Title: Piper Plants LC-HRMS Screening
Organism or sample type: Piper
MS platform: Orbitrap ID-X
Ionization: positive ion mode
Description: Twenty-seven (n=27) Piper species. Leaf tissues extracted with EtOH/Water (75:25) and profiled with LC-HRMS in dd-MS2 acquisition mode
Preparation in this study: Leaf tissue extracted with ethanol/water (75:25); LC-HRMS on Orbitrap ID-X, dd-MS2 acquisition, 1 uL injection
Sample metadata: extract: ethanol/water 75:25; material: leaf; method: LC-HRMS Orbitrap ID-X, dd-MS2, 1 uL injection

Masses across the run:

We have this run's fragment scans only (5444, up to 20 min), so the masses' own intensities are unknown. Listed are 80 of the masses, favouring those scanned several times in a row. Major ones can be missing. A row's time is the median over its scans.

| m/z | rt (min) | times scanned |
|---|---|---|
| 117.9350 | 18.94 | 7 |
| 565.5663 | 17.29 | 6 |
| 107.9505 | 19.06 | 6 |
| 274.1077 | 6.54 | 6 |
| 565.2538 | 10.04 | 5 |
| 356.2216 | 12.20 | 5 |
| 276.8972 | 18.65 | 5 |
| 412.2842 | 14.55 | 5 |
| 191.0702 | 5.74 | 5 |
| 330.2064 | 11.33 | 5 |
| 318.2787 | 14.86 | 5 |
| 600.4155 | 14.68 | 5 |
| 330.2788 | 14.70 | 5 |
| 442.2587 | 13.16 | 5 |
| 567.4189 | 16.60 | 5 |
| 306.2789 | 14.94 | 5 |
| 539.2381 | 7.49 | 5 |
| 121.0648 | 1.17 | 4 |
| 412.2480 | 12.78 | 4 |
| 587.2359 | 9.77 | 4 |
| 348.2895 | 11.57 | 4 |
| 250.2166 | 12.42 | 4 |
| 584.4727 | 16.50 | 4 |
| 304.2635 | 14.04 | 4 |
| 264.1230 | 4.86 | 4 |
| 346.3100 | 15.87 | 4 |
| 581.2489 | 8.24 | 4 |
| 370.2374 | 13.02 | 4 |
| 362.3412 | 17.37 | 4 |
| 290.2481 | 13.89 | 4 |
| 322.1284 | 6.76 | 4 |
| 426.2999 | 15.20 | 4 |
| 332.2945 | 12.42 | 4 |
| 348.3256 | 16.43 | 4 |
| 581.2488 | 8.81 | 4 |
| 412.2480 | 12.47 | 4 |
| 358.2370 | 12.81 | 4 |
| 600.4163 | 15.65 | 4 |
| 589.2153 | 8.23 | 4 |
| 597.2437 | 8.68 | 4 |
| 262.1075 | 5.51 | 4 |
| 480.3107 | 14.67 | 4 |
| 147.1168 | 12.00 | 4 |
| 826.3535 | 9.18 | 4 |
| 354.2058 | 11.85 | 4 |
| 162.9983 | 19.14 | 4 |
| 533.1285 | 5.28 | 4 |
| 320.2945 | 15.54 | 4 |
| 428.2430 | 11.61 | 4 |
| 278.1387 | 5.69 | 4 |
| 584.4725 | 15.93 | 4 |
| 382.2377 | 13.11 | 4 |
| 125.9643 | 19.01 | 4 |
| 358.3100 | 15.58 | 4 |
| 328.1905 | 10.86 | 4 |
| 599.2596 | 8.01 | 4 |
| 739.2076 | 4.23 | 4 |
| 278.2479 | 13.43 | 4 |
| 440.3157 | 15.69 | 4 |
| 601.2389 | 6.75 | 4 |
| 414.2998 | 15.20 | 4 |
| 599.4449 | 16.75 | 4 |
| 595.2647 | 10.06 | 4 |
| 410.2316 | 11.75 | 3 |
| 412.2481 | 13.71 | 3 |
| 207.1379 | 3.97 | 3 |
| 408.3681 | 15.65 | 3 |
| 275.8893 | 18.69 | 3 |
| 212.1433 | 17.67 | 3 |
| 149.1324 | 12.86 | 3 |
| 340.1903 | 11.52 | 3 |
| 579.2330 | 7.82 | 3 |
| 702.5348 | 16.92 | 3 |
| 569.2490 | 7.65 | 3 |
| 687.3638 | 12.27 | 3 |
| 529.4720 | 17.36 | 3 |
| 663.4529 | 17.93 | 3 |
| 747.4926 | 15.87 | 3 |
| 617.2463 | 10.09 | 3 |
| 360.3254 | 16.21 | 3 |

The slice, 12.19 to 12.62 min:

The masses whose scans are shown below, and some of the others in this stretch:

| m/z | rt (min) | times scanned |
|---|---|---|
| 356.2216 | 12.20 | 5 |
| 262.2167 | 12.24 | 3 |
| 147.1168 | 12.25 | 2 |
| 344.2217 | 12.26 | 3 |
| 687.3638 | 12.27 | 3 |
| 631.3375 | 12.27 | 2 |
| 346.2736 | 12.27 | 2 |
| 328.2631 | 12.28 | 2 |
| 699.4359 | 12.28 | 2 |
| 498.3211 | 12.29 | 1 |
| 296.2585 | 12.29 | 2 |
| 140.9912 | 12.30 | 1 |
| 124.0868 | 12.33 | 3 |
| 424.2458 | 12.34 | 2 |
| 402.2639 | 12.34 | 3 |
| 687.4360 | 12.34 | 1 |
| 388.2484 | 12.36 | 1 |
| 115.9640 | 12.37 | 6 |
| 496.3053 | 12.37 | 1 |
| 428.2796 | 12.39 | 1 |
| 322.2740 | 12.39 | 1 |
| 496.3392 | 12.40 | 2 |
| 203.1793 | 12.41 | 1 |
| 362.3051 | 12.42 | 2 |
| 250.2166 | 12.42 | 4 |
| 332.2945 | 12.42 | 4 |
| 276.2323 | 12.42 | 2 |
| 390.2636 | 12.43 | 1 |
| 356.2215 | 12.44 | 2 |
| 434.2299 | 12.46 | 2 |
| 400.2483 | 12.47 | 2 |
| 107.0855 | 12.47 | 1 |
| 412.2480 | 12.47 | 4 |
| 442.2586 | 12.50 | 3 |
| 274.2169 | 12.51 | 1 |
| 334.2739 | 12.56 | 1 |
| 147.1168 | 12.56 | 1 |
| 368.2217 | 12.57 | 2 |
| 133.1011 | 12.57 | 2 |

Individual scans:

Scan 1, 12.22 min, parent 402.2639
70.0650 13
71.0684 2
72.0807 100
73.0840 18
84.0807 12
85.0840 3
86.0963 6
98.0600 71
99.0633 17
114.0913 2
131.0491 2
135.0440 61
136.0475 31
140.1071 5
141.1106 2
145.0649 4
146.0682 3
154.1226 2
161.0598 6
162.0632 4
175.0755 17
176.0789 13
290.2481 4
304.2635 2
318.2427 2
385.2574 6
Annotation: Assigned ions: 175.0755 C11H11O2+, 135.0440 C8H7O2+, 98.0600 C5H8NO+, 72.0807 C4H10N+. Likely formula C24H35NO4 ([M+H]+, ion C24H36NO4+). Estimated probability 0.96. Class: Benzodioxoles.

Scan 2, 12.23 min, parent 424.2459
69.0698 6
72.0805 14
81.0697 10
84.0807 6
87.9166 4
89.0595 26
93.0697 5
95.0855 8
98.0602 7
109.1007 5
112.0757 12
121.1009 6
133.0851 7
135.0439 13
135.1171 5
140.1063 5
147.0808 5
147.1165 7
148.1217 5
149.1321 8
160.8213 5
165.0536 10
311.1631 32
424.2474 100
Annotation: Likely formula C24H35NO4 ([M+Na]+, ion C24H35NNaO4+). Estimated probability 0.93. Class: Benzodioxoles. This ion alone may not settle the call.

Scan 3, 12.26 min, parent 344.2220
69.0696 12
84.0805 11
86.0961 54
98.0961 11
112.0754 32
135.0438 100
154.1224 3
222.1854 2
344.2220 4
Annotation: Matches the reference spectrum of Piperolein B. Formula C21H29NO3, ion [M+H]+, structure C1Oc2ccc(C=CCCCCCCC(=O)N3CCCCC3)cc2O1. Class: Organoheterocyclic compounds > Benzodioxoles.

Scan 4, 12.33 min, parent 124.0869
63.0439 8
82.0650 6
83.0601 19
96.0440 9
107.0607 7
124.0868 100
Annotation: Composition C6H10N3+; not identified further. Estimated probability 1.00.

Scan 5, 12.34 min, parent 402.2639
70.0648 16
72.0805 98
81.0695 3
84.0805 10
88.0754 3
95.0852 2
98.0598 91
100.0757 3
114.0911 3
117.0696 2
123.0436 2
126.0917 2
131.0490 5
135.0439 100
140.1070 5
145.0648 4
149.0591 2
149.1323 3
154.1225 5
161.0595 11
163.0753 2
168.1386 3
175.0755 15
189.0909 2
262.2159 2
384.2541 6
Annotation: Peaks explained: 175.0755 C11H11O2+, 161.0595 C10H9O2+, 135.0439 C8H7O2+, 98.0598 C5H8NO+, 72.0805 C4H10N+, 70.0648 C4H8N+. Likely formula C24H35NO4 ([M+H]+, ion C24H36NO4+). Estimated probability 0.99. Class: Benzodioxoles.

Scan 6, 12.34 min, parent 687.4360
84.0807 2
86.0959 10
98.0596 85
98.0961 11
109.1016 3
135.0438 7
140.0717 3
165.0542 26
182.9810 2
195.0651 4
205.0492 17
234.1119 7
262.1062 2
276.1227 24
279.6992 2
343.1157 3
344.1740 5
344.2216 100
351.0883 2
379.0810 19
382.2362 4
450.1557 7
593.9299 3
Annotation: Elutes with scan 3, and together they fit one molecule, C21H29NO3, as [M+H]+ there and [2M+H]+ here. So this ion is probably C42H59N2O6+.

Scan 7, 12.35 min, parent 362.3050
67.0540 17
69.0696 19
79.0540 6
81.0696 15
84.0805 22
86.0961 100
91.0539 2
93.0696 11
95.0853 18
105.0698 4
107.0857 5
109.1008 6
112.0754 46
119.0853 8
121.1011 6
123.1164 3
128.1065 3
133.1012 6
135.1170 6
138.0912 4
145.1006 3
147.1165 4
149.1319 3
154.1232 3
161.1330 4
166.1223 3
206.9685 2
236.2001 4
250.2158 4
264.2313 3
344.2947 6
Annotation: Composition C23H40NO2+; not identified further. Estimated probability 0.94.

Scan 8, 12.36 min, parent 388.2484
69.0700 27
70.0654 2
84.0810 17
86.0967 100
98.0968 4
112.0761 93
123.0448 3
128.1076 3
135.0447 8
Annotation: Likely formula C23H33NO4 ([M+H]+, ion C23H34NO4+). Estimated probability 0.98. Class: Benzodioxoles.

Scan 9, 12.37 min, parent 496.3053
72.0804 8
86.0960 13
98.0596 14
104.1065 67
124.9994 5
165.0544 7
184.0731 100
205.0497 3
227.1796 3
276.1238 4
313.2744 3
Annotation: Lipid PC 15:0 (C23H46NO8P, [M+H]+); chains and positions are not fixed. Estimated probability 0.90.

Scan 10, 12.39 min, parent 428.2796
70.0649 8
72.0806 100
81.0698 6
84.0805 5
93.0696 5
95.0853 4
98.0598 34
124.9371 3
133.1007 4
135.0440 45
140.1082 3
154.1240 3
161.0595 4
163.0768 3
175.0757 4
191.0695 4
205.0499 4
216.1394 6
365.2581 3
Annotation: Fragments: 135.0440 C8H7O2+, 72.0806 C4H10N+. Likely formula C26H37NO4 ([M+H]+, ion C26H38NO4+). Estimated probability 0.96. Class: Benzodioxoles.

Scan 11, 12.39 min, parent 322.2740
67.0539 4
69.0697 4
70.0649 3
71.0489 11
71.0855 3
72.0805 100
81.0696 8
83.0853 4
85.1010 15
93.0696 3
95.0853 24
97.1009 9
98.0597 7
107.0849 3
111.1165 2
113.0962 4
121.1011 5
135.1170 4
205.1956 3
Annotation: Composition C20H36NO2+; not identified further. Estimated probability 1.00.

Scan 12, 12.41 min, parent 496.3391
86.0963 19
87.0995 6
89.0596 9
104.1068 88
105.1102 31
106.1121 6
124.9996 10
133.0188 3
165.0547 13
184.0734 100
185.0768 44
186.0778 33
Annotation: Lipid: LPC 16:0 (C24H50NO7P, [M+H]+).

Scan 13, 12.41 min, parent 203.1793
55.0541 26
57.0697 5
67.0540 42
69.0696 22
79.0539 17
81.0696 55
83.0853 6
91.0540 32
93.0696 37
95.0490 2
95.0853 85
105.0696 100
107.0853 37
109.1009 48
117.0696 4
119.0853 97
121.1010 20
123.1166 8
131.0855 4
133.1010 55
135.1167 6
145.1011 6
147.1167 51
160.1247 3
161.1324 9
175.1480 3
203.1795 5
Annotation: Composition C15H23+; not identified further. Estimated probability 1.00.

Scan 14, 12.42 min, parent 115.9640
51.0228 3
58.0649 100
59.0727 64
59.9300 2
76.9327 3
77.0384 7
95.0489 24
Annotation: Unknown.

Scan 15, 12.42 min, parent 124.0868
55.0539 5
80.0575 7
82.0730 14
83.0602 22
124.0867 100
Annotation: Composition C6H10N3+; not identified further. Estimated probability 0.99.

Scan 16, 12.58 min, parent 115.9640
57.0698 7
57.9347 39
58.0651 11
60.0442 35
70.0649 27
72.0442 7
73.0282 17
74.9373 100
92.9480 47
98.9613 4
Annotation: Reads as nickel adduct ion (NiC2H4NO+). Estimated probability 0.86.

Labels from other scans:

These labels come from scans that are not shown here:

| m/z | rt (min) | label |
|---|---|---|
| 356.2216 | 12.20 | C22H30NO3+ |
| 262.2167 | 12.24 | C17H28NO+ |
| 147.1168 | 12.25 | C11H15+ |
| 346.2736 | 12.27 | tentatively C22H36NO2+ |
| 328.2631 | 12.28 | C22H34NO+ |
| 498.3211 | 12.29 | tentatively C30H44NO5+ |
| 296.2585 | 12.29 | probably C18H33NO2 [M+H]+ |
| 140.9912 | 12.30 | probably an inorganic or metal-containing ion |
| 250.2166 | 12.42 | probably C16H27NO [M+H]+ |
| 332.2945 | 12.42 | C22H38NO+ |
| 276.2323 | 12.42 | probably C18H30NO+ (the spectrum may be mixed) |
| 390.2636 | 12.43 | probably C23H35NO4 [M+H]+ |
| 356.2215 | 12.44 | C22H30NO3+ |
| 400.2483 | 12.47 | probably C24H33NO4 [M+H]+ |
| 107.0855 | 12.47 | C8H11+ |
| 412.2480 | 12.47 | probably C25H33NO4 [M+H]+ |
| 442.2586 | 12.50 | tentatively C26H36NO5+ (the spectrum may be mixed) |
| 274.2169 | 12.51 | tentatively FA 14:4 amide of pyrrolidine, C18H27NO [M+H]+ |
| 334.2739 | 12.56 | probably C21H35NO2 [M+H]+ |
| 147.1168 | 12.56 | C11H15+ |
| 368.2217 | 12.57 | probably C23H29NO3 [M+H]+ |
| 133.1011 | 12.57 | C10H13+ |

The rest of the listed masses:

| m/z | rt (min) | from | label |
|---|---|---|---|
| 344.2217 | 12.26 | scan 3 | putatively Piperolein B, C21H29NO3 [M+H]+ |
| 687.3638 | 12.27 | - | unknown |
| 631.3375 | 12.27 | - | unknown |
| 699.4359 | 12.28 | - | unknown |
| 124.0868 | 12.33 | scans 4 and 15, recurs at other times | C6H10N3+ (perhaps background, or a peak's tail) |
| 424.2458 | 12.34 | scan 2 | probably C24H35NO4 [M+Na]+ |
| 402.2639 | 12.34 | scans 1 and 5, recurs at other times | probably C24H35NO4 [M+H]+ (perhaps background, or a peak's tail) |
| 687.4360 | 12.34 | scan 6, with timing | probably [2M+H]+ of the molecule that gives 344.2217 (putatively Piperolein B) |
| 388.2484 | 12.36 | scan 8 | probably C23H33NO4 [M+H]+ |
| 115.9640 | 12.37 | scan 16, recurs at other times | probably a nickel adduct ion (perhaps background, or a peak's tail) |
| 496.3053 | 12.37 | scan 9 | PC 15:0, C23H46NO8P [M+H]+ |
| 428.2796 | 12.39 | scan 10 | probably C26H37NO4 [M+H]+ |
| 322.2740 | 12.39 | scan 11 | C20H36NO2+ |
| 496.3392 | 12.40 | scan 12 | LPC 16:0, C24H50NO7P [M+H]+ |
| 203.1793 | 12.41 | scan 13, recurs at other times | C15H23+ (perhaps background, or a peak's tail) |
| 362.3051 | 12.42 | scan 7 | C23H40NO2+ |
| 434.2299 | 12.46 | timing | probably [M+Na]+ of the molecule that gives 412.2480 (C25H33NO4) |

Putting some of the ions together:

- At 12.26 min, 2 masses probably come from one molecule, putatively Piperolein B (C21H29NO3): 344.2217 [M+H]+ and 687.4360 [2M+H]+.
- At 12.47 min, 2 masses probably come from one molecule, C25H33NO4: 412.2480 [M+H]+ and 434.2299 [M+Na]+.